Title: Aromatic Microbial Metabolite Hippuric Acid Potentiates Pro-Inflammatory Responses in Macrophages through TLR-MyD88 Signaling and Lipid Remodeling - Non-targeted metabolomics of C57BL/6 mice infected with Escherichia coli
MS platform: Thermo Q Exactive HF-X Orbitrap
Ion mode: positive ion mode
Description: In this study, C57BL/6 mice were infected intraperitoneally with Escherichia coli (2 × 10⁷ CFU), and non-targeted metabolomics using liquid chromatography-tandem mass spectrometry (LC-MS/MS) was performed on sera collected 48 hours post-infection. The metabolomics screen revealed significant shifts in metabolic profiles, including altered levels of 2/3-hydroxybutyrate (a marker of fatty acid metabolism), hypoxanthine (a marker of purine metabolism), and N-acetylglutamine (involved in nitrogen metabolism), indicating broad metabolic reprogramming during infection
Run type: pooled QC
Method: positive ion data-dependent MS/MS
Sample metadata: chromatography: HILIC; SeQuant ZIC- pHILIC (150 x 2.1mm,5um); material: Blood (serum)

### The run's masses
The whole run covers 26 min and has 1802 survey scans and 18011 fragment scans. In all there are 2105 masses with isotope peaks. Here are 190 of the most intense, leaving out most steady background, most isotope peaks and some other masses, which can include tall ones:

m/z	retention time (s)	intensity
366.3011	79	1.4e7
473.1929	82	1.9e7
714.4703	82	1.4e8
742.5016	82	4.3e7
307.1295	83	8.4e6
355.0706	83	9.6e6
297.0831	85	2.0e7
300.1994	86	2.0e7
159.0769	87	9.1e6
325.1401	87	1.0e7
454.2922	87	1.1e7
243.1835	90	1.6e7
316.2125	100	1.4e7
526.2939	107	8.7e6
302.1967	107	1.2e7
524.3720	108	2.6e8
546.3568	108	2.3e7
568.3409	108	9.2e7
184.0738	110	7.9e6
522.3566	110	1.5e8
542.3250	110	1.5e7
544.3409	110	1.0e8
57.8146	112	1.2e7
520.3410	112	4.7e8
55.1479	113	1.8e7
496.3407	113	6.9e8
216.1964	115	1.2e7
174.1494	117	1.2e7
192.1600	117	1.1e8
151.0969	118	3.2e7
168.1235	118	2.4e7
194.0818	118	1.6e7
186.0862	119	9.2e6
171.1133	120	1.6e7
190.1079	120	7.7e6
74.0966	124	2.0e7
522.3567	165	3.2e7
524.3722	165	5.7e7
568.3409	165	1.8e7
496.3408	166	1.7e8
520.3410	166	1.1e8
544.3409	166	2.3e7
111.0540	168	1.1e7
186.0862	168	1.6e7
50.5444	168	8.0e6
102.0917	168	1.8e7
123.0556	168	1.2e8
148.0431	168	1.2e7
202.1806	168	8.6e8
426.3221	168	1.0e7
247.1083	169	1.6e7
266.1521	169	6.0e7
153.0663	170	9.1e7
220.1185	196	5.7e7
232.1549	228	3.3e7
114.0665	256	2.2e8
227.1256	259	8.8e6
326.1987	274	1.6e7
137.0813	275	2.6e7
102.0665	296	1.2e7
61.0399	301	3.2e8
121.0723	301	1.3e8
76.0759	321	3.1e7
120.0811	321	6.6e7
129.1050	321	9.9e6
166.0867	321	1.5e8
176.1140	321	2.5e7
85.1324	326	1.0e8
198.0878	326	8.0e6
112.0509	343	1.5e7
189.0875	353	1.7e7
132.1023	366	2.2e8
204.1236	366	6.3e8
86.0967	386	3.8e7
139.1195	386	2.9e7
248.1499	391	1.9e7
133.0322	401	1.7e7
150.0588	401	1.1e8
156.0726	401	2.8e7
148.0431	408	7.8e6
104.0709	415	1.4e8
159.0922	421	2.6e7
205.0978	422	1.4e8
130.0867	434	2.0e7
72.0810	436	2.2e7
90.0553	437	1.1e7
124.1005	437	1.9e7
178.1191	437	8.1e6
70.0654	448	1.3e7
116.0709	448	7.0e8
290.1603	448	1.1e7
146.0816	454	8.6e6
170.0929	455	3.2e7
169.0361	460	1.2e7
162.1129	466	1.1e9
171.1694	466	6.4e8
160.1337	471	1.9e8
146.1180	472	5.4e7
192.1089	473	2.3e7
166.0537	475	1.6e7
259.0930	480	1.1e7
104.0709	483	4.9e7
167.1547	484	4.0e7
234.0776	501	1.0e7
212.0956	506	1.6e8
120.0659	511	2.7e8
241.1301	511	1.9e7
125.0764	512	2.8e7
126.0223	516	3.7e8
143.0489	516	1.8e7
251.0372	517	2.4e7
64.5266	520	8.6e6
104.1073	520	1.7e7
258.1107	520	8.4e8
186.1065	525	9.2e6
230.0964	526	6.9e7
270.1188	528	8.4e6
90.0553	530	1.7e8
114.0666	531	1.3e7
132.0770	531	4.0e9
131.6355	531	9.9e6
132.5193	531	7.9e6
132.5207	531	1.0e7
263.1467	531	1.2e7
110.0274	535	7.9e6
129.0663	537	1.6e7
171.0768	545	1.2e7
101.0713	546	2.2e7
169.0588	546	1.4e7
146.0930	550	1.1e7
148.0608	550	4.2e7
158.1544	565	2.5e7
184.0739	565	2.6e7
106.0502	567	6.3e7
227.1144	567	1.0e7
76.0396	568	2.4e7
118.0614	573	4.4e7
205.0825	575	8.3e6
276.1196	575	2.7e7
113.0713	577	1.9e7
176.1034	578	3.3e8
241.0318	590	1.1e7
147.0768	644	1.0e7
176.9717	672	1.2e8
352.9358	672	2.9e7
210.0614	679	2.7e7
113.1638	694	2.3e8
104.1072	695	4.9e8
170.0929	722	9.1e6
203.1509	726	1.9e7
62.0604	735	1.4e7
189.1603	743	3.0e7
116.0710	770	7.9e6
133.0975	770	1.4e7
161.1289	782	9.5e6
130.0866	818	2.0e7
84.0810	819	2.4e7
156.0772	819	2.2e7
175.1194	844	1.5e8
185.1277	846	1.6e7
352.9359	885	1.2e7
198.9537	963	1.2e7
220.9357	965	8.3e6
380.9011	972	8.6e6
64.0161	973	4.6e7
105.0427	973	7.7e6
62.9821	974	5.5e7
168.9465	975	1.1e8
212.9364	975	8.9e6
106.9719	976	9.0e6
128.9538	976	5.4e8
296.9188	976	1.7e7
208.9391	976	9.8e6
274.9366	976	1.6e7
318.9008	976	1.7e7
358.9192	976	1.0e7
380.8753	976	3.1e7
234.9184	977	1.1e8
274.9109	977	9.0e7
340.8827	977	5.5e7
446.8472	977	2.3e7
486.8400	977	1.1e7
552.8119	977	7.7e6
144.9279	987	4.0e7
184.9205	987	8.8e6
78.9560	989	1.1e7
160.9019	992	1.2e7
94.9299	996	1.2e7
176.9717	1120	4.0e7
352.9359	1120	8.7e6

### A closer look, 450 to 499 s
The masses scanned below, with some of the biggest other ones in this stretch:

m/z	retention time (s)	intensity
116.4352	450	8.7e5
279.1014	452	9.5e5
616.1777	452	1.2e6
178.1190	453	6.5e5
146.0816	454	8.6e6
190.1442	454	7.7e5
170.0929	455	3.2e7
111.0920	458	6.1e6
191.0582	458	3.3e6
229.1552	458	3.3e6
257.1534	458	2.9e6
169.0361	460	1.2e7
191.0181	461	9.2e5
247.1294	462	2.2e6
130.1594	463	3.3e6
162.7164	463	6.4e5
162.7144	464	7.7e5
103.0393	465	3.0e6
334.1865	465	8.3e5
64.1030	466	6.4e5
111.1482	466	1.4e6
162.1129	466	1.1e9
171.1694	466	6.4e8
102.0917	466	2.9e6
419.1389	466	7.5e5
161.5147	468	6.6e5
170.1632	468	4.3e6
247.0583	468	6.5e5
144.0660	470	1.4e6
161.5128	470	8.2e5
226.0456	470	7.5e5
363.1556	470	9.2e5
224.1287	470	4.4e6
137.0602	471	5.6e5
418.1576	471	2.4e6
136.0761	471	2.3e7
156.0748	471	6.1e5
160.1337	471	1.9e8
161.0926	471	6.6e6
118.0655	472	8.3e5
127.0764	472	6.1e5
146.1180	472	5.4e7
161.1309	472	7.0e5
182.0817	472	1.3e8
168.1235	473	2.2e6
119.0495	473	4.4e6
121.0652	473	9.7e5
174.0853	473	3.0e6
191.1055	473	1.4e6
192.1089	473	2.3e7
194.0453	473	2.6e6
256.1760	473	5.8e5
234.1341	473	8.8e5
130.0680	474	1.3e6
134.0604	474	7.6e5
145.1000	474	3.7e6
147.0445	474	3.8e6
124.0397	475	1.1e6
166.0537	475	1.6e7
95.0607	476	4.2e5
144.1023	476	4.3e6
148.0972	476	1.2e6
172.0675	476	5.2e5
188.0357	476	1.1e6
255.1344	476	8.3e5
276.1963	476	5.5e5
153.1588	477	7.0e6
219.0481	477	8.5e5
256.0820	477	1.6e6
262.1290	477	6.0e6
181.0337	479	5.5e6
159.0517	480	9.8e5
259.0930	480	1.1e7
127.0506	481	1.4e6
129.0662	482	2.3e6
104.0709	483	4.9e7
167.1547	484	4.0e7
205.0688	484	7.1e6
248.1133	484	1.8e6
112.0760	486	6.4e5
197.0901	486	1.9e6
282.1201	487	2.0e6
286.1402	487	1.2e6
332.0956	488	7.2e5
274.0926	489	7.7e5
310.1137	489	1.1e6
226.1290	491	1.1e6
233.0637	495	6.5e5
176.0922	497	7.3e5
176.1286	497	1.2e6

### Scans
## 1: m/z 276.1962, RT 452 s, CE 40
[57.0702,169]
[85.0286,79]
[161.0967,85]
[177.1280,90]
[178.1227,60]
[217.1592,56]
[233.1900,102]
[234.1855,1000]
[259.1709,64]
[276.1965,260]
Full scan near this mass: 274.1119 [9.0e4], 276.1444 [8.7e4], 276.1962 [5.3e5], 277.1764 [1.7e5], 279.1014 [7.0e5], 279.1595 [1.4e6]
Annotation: Ion formula C17H26NO2+; adduct and structure open.
Peaks:
57.0702: C4H9+
85.0286: C4H5O2+
161.0967: C11H13O+
177.1280: C12H17O+
178.1227: C11H16NO+
217.1592: C15H21O+
233.1900: C16H25O+
234.1855: C15H24NO+
259.1709: C17H23O2+
276.1965: precursor

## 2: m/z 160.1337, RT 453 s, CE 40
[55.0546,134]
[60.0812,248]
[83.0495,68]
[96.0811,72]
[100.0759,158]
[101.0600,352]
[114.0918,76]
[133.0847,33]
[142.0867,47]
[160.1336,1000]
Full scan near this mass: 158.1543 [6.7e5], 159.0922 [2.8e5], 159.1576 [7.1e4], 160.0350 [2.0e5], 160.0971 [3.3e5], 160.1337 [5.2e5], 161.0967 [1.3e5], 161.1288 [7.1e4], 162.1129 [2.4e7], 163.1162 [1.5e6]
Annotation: Ion formula C8H18NO2+; adduct and structure open.
Peaks:
55.0546: C4H7+
60.0812: C3H10N+
83.0495: C5H7O+
96.0811: C6H10N+
100.0759: C5H10NO+
101.0600: C5H9O2+
114.0918: C6H12NO+
160.1336: precursor

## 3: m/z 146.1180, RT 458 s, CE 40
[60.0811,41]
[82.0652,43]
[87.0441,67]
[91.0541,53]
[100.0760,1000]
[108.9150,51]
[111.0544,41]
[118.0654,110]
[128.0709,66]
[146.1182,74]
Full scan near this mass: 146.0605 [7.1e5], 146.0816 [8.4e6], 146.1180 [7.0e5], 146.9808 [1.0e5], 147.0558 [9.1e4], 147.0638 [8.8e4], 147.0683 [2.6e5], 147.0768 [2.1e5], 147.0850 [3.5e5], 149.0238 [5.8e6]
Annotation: Ion formula C7H16NO2+; adduct and structure open.
Peaks:
60.0811: C3H10N+
82.0652: C5H8N+
87.0441: C4H7O2+
100.0760: C5H10NO+
146.1182: precursor

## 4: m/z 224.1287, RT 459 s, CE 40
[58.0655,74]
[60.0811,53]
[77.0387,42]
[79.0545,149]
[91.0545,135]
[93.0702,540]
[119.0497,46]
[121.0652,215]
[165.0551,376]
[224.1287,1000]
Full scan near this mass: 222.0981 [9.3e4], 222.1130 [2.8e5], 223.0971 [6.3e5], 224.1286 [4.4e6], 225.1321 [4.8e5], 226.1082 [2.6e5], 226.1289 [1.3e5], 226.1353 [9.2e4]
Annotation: Ion formula C12H18NO3+; adduct and structure open.
Possible structures for C12H18NO3 [M]+ (probability):
tyrosine betaine, C[N+](C)(C)C(Cc1ccc(O)cc1)C(=O)O: 10%
C[N+](C)(C)CC(OC(=O)O)c1ccccc1 (in silico): 5%
something else: 85%
Peaks:
58.0655: C3H8N+
60.0811: C3H10N+
77.0387: C6H5+
79.0545: C6H7+
91.0545: C7H7+
93.0702: C7H9+
119.0497: C8H7O+
121.0652: C8H9O+
165.0551: C9H9O3+
224.1287: precursor

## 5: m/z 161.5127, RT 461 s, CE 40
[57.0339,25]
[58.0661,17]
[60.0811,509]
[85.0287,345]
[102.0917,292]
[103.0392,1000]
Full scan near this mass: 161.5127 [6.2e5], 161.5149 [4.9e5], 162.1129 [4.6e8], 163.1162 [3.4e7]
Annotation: Not annotated. The spectrum may be mixed.

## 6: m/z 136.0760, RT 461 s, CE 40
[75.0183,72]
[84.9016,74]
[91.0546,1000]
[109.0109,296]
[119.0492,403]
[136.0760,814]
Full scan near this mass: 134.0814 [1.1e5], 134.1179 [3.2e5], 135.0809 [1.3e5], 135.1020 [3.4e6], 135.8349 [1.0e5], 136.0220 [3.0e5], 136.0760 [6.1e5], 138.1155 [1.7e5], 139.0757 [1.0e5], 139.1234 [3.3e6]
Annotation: Ion formula C8H10NO+; adduct and structure open. Possibly formed in the source.
Peaks:
91.0546: C7H7+
119.0492: C8H7O+
136.0760: precursor

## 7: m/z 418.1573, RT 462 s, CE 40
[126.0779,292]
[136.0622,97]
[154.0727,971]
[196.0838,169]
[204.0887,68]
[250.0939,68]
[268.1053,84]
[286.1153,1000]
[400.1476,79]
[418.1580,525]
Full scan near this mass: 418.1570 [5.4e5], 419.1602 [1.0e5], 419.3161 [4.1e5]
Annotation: Ion C15H24N5O9+, likely [M+H]+ of C15H23N5O9; structure open.
Peaks:
136.0622: C5H6N5+
154.0727: C5H8N5O+
196.0838: C7H10N5O2+
204.0887: C9H10N5O+
250.0939: C10H12N5O3+
268.1053: C10H14N5O4+
286.1153: C10H16N5O5+
400.1476: C15H22N5O8+
418.1580: precursor

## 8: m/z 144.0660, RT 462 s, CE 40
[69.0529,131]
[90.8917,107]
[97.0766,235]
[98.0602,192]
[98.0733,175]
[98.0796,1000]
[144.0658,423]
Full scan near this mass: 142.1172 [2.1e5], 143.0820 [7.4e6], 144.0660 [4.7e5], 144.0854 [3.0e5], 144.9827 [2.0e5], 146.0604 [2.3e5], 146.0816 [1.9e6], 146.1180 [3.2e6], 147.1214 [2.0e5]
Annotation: Tentative composition C6H10NO3+. A better scan would help confirm this.

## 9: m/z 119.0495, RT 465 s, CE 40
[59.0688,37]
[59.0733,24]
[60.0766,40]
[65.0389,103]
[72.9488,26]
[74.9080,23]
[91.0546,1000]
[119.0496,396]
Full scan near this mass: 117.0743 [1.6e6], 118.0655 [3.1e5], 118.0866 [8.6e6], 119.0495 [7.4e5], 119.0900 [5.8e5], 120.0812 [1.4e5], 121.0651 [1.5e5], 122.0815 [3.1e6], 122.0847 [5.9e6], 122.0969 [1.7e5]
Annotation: Ion formula C8H7O+; adduct and structure open.
Peaks:
65.0389: C5H5+
91.0546: C7H7+
119.0496: precursor

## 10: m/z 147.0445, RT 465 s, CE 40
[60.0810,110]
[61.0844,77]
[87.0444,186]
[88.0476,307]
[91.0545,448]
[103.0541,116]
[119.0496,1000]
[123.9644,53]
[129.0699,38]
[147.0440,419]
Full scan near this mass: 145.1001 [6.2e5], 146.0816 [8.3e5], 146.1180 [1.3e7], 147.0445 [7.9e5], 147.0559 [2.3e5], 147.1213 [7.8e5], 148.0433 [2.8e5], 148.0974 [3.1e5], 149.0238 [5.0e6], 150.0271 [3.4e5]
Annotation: Ion formula C9H7O2+; adduct and structure open.
Peaks:
91.0545: C7H7+
103.0541: C8H7+
119.0496: C8H7O+
147.0440: precursor

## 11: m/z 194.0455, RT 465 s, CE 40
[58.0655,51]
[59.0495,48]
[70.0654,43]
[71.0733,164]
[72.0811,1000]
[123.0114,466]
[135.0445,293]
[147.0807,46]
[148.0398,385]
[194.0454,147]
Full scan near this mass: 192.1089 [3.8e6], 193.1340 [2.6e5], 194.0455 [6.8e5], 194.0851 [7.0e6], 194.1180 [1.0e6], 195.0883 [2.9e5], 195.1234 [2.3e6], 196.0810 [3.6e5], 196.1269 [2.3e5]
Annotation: Ion formula C9H8NO4+; adduct and structure open. The spectrum may be mixed.

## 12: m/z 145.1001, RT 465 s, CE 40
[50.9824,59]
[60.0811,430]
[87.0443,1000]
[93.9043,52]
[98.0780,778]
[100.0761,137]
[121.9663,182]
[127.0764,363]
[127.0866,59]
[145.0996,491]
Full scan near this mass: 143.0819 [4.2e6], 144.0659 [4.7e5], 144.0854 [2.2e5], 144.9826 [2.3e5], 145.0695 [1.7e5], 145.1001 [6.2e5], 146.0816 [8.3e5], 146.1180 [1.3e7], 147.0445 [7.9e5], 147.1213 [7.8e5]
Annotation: No annotation.

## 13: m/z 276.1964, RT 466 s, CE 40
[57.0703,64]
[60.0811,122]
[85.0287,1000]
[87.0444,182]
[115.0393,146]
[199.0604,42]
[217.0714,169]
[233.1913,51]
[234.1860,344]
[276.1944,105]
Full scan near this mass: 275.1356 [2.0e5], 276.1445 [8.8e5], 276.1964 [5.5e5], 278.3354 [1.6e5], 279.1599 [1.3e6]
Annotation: Tentative composition C17H26NO2+. The spectrum may be mixed.
Peaks:
57.0703: C4H9+
60.0811: C3H10N+
85.0287: C4H5O2+
87.0444: C4H7O2+
233.1913: C16H25O+
234.1860: C15H24NO+
276.1944: precursor

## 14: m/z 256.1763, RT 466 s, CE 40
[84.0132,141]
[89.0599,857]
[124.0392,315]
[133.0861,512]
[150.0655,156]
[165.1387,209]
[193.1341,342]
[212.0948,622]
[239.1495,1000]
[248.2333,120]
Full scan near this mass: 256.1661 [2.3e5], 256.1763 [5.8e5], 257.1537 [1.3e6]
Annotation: Tentative composition C10H26NO6+.
Possible structures for C10H22O6 [M+NH4]+ (probability):
pentaethylene glycol, OCCOCCOCCOCCOCCO: 34%
something else: 66%
Peaks:
89.0599: C4H9O2+
133.0861: C6H13O3+
239.1495: C10H23O6+

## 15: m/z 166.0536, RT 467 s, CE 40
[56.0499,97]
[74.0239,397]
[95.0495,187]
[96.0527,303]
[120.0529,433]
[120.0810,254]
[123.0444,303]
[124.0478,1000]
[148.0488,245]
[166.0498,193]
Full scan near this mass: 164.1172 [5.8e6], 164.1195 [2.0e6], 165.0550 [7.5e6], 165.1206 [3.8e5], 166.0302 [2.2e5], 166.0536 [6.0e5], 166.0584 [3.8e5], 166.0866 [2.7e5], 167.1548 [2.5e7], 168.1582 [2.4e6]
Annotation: Tentative composition C5H12NO3S+. Much of the strong signal is not assigned to this ion. The spectrum may be mixed.

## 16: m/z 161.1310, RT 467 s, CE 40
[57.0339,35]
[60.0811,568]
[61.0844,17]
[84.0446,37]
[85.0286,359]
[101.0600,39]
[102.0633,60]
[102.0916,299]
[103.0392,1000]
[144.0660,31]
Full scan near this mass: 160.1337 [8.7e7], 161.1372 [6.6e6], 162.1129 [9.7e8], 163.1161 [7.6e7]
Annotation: No annotation. The spectrum may be mixed.

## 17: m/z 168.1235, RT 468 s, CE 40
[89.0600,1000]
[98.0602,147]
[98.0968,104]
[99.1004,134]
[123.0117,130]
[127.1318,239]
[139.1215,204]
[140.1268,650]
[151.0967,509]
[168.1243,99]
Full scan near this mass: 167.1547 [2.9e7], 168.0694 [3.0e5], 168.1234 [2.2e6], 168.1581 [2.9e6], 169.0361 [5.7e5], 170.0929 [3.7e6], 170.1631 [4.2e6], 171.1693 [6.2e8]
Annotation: Tentative composition C6H18NO4+. The spectrum may be mixed.
Peaks:
89.0600: C4H9O2+
98.0602: C5H8NO+
151.0967: C6H15O4+
168.1243: precursor

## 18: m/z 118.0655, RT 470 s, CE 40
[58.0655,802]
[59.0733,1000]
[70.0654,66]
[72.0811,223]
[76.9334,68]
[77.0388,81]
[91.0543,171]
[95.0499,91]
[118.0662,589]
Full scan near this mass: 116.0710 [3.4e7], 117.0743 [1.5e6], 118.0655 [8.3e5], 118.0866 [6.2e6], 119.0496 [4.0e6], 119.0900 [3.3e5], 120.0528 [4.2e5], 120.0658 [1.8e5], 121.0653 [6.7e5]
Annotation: Ion formula C8H8N+; adduct and structure open. The spectrum may be mixed.

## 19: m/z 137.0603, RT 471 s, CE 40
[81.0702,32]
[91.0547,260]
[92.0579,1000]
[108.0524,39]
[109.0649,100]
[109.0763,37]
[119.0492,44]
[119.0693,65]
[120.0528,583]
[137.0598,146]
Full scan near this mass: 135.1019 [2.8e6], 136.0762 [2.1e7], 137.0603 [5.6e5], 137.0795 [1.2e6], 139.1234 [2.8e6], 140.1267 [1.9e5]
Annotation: Ion C8H9O2+, likely [M+H]+ of C8H8O2; structure open. Much of the strong signal is not assigned to this ion. The spectrum may be mixed.

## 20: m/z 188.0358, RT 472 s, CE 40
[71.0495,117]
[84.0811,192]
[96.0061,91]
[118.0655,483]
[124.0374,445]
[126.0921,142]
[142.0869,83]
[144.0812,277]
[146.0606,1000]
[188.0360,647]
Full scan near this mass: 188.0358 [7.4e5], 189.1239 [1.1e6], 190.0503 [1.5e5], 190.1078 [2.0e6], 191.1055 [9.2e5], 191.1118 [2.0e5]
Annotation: Tentative composition C5H11NNaO3S+.

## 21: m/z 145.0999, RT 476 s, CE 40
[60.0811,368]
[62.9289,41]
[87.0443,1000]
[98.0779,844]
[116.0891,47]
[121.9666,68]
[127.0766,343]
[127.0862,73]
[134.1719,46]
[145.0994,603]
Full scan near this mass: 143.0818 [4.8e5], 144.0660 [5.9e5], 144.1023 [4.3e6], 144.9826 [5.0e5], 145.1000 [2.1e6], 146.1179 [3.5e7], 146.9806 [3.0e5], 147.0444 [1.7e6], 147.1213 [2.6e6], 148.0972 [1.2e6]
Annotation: No confident match or formula.

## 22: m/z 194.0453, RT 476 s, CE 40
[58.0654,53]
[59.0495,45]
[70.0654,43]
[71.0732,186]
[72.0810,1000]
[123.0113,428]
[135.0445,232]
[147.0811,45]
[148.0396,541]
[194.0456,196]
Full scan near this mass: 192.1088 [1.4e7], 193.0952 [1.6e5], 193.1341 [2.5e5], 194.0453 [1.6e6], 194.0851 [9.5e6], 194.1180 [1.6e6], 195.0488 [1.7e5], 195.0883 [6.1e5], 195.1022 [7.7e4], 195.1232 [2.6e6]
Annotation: Ion formula C9H8NO4+; adduct and structure open. The spectrum may be mixed.

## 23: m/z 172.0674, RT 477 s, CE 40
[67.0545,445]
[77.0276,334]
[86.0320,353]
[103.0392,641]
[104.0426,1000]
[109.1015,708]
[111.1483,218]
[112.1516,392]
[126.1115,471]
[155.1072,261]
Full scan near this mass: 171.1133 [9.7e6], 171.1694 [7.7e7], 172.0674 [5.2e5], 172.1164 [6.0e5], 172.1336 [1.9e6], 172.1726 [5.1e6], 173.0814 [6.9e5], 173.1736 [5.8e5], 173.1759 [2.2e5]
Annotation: Unassigned. The spectrum may be mixed.

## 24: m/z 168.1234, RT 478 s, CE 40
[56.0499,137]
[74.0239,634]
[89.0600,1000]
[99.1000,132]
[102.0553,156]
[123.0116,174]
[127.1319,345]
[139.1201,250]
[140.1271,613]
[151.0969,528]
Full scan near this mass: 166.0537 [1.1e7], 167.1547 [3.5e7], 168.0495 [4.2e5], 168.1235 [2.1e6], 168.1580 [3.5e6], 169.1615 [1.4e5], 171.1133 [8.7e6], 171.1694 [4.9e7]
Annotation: Ion formula C6H18NO4+; adduct and structure open. Class: Organooxygen compounds.
Peaks:
89.0600: C4H9O2+
151.0969: C6H15O4+

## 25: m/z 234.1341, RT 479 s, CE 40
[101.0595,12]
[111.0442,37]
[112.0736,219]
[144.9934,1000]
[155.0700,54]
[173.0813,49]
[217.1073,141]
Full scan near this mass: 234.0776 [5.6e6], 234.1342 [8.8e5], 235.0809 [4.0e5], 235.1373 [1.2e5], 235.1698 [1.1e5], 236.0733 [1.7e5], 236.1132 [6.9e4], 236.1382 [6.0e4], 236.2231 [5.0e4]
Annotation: Tentative composition C10H20NO5+. This spectrum alone may not be enough to confirm it. The spectrum may be mixed.

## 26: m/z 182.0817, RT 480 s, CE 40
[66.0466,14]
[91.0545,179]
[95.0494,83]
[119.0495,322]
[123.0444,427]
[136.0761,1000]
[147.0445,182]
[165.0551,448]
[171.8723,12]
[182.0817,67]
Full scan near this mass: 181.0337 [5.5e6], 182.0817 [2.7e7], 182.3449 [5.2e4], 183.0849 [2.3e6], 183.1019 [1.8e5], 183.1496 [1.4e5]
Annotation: Putatively Tyrosine (C9H11NO3, [M+H]+): NC(Cc1ccc(O)cc1)C(=O)O.
Peaks:
91.0545: C7H7+
95.0494: C6H7O+
119.0495: C8H7O+
123.0444: C7H7O2+
136.0761: C8H10NO+
147.0445: C9H7O2+
165.0551: C9H9O3+
182.0817: precursor

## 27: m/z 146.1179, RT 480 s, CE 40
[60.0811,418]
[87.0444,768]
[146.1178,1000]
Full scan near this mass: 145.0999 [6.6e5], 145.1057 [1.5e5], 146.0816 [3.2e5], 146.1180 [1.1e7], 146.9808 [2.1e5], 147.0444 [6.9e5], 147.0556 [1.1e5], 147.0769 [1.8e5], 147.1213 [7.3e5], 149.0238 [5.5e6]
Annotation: Ion formula C7H16NO2+; adduct and structure open.
Possible structures for C7H16NO2 [M]+ (probability):
Deoxycarnitine, C[N+](C)(C)CCCC(=O)O: 41%
Acetylcholine, CC(=O)OCC[N+](C)(C)C: 32%
something else: 27%
Peaks:
60.0811: C3H10N+
87.0444: C4H7O2+
146.1178: precursor

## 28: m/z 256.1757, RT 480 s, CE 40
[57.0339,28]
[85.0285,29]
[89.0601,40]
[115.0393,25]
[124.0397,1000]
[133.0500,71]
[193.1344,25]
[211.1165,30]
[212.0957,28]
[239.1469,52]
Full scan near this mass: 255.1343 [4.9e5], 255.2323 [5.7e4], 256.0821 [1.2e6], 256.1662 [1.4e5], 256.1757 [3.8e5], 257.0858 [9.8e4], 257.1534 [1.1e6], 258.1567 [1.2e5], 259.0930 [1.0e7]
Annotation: No confident match or formula. The spectrum may be mixed.

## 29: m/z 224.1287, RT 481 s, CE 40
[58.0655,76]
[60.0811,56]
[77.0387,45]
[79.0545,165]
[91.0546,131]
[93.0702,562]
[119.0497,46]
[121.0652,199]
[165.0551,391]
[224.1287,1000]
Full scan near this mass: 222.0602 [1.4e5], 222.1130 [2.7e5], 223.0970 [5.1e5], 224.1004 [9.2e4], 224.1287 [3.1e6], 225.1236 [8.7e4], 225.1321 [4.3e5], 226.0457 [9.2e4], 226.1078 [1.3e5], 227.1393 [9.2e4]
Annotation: Ion formula C12H18NO3+; adduct and structure open.
Possible structures for C12H18NO3 [M]+ (probability):
tyrosine betaine, C[N+](C)(C)C(Cc1ccc(O)cc1)C(=O)O: 10%
C[N+](C)(C)CC(OC(=O)O)c1ccccc1 (in silico): 5%
something else: 85%
Peaks:
58.0655: C3H8N+
60.0811: C3H10N+
77.0387: C6H5+
79.0545: C6H7+
91.0546: C7H7+
93.0702: C7H9+
119.0497: C8H7O+
121.0652: C8H9O+
165.0551: C9H9O3+
224.1287: precursor

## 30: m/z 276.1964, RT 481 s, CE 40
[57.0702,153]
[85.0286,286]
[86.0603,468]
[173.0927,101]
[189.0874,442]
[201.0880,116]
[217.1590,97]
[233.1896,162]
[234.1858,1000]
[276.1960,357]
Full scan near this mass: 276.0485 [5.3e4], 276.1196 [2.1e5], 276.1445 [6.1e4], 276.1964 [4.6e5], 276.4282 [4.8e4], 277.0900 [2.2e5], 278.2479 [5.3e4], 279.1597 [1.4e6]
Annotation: Ion formula C17H26NO2+; adduct and structure open.
Peaks:
57.0702: C4H9+
85.0286: C4H5O2+
86.0603: C4H8NO+
217.1590: C15H21O+
234.1858: C15H24NO+
276.1960: precursor

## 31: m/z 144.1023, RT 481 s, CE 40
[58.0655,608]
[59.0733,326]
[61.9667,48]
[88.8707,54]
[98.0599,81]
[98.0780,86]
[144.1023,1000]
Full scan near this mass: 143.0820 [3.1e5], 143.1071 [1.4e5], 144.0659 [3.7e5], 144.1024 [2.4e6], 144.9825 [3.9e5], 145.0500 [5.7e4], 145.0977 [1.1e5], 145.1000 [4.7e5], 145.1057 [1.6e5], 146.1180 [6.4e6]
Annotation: Ion formula C7H14NO2+; adduct and structure open.
Possible structures for C7H14NO2 [M]+ (probability):
trimethyl-(2-oxooxolan-3-yl)azanium, C[N+](C)(C)C1CCOC1=O: 15%
4-(trimethylammonio)but-2-enoate, C[N+](C)(C)CC=CC(=O)O: 7%
something else: 78%
Peaks:
58.0655: C3H8N+
98.0599: C5H8NO+
144.1023: precursor

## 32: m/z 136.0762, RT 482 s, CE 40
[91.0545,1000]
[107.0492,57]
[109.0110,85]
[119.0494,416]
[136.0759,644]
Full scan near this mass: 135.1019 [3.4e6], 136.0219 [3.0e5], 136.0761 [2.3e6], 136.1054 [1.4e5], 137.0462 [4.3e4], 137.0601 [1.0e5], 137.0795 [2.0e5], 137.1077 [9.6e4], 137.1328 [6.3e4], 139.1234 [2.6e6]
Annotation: Comes out with scan 26, which has this ion among its fragments, so it may be a piece formed before the scan. Going by this scan only: Ion formula C8H10NO+; adduct and structure open. Possibly formed in the source.
Peaks:
91.0545: C7H7+
107.0492: C7H7O+
119.0494: C8H7O+
136.0759: precursor

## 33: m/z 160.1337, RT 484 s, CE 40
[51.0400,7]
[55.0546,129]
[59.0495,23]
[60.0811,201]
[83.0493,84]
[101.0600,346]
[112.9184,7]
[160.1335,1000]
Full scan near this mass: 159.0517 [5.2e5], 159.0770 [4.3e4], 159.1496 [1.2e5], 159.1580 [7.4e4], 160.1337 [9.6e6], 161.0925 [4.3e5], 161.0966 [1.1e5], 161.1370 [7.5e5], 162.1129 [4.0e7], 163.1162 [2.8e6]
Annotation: Ion formula C8H18NO2+; adduct and structure open.
Peaks:
55.0546: C4H7+
59.0495: C3H7O+
60.0811: C3H10N+
83.0493: C5H7O+
101.0600: C5H9O2+
160.1335: precursor

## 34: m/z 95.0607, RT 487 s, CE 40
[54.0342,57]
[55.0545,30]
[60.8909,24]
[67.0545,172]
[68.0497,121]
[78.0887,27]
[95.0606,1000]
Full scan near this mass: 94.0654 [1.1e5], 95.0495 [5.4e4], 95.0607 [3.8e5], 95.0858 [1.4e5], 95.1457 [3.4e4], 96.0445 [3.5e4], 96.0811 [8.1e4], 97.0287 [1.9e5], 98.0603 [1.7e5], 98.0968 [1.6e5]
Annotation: Ion formula C5H7N2+; adduct and structure open.

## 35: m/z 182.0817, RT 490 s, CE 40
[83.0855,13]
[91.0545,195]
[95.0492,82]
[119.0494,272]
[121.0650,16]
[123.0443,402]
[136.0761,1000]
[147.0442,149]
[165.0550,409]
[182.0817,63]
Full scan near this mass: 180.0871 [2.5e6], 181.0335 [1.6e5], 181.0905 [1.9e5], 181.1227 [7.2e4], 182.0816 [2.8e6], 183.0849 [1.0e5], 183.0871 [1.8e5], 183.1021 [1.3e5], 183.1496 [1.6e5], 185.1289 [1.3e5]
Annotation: Ion formula C9H12NO3+; adduct and structure open.
Peaks:
91.0545: C7H7+
95.0492: C6H7O+
119.0494: C8H7O+
123.0443: C7H7O2+
136.0761: C8H10NO+
147.0442: C9H7O2+
165.0550: C9H9O3+
182.0817: precursor

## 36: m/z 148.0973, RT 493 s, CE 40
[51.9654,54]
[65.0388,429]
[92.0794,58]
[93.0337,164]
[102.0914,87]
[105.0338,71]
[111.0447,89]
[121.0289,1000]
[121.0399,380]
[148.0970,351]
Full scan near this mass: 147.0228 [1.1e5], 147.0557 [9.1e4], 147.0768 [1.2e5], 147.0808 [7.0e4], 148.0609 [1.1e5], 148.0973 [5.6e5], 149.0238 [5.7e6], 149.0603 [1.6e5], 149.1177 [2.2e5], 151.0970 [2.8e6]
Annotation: Ion formula C6H14NO3+; adduct and structure open. Much of the strong signal is not assigned to this ion.

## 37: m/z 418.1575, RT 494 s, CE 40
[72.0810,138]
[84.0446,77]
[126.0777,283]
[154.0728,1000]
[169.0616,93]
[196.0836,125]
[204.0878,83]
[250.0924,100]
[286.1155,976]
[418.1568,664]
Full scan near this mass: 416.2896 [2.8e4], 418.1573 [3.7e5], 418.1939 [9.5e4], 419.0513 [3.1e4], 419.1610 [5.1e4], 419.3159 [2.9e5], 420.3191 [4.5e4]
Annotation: Ion C15H24N5O9+, likely [M+H]+ of C15H23N5O9; structure open.
Peaks:
72.0810: C4H10N+
84.0446: C4H6NO+
154.0728: C5H8N5O+
169.0616: C7H9N2O3+
196.0836: C7H10N5O2+
250.0924: C9H16NO7+
286.1155: C10H16N5O5+
418.1568: precursor

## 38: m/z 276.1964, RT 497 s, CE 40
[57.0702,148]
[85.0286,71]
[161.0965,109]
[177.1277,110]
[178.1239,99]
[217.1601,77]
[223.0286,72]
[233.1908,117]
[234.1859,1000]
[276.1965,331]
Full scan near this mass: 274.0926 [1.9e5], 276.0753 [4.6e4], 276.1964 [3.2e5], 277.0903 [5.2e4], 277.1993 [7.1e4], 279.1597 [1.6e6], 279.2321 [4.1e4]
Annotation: Ion formula C17H26NO2+; adduct and structure open.
Possible structures for C17H25NO2 [M+H]+ (probability):
CC(C)(C)c1cc(C2CC(=O)N2)cc(C(C)(C)C)c1O (in silico): 10%
3-(3,5-ditert-butyl-2-hydroxyphenyl)prop-2-enamide, CC(C)(C)c1cc(C=CC(N)=O)c(O)c(C(C)(C)C)c1: 3%
something else: 87%
Peaks:
57.0702: C4H9+
85.0286: C4H5O2+
161.0965: C11H13O+
177.1277: C12H17O+
178.1239: C11H16NO+
217.1601: C15H21O+
233.1908: C16H25O+
234.1859: C15H24NO+
276.1965: precursor

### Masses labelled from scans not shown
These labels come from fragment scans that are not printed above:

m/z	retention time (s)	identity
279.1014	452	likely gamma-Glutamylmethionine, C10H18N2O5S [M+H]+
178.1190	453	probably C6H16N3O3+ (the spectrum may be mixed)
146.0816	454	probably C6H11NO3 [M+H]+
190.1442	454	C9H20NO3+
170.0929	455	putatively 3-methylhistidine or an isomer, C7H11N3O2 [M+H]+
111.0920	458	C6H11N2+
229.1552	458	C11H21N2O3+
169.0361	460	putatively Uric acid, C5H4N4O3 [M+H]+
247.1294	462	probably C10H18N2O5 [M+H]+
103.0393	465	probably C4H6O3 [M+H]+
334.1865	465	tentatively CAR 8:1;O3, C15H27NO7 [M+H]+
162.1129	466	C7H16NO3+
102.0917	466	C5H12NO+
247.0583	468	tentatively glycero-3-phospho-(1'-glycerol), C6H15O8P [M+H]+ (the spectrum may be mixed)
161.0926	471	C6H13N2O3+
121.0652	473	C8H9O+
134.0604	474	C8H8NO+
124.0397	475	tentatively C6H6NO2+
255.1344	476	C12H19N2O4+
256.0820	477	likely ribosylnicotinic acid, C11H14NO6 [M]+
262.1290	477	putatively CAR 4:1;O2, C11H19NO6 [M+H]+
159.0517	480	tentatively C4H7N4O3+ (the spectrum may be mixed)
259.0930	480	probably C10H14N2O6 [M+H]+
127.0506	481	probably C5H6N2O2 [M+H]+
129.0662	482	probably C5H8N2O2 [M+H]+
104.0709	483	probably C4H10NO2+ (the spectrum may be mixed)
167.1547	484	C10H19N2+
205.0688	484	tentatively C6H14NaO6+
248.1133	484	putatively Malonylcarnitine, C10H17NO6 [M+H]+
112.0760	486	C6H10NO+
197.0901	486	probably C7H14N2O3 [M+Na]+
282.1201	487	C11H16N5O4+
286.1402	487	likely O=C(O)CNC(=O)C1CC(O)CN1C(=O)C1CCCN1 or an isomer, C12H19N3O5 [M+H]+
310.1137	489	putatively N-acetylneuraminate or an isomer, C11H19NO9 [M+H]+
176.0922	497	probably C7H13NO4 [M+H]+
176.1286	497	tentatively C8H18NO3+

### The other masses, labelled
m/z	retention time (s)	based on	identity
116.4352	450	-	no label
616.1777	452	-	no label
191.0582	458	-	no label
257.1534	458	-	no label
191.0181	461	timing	probably [M+Na]+ of the molecule that gives 169.0361 (putatively Uric acid)
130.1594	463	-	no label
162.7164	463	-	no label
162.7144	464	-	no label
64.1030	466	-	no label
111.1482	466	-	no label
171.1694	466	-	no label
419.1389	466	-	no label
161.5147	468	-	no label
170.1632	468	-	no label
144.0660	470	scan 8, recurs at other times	tentatively C6H10NO3+ (perhaps background, or a peak's tail)
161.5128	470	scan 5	no label
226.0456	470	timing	probably [M+2Na-H]+ of the molecule that gives 182.0817 (putatively Tyrosine)
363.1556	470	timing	probably [2M+H]+ of the molecule that gives 182.0817 (putatively Tyrosine)
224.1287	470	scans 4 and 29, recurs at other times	C12H18NO3+ (perhaps background, or a peak's tail)
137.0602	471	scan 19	probably C8H8O2 [M+H]+ (the spectrum may be mixed)
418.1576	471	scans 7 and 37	probably C15H23N5O9 [M+H]+
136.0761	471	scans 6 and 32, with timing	C8H10NO+, probably an in-source fragment of the molecule that gives 182.0817 (putatively Tyrosine)
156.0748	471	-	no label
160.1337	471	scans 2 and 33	C8H18NO2+
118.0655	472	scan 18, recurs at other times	probably C8H8N+ (the spectrum may be mixed) (perhaps background, or a peak's tail)
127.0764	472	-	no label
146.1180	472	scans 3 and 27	C7H16NO2+
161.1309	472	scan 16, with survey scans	probably an isotope peak of 160.1337
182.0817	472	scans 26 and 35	putatively Tyrosine, C9H11NO3 [M+H]+
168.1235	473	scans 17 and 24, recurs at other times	tentatively C6H18NO4+ (the spectrum may be mixed) (perhaps background, or a peak's tail)
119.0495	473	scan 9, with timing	C8H7O+, probably an in-source fragment of the molecule that gives 182.0817 (putatively Tyrosine)
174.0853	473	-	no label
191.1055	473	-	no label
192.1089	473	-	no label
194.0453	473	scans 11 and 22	probably C9H8NO4+ (the spectrum may be mixed)
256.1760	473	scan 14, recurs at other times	tentatively C10H26NO6+ (perhaps background, or a peak's tail)
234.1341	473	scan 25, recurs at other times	tentatively C10H20NO5+ (the spectrum may be mixed) (perhaps background, or a peak's tail)
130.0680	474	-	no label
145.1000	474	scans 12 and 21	no label
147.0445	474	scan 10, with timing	C9H7O2+, probably an in-source fragment of the molecule that gives 182.0817 (putatively Tyrosine)
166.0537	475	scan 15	tentatively C5H12NO3S+ (the spectrum may be mixed)
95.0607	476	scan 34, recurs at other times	probably C5H7N2+ (perhaps background, or a peak's tail)
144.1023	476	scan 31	C7H14NO2+
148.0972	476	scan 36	probably C6H14NO3+ (the spectrum may be mixed)
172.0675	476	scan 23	no label
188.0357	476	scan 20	tentatively C5H11NNaO3S+
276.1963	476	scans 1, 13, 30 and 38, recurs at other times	C17H26NO2+ (perhaps background, or a peak's tail)
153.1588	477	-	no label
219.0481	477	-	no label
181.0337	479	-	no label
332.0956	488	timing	probably [M+Na]+ of the molecule that gives 310.1137 (putatively N-acetylneuraminate or an isomer)
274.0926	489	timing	probably [M+H-2H2O]+ of the molecule that gives 310.1137 (putatively N-acetylneuraminate or an isomer)
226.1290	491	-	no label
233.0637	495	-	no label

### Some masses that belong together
- At 460 s, 2 masses probably come from one molecule, putatively Uric acid (C5H4N4O3): 169.0361 [M+H]+ and 191.0181 [M+Na]+.
- At 472 s, 6 masses probably come from one molecule, putatively Tyrosine (C9H11NO3): 182.0817 [M+H]+, 226.0456 [M+2Na-H]+, 363.1556 [2M+H]+, 119.0495 fragment, 136.0761 fragment and 147.0445 fragment.
- At 489 s, 3 masses probably come from one molecule, putatively N-acetylneuraminate or an isomer (C11H19NO9): 310.1137 [M+H]+, 332.0956 [M+Na]+ and 274.0926 [M+H-2H2O]+.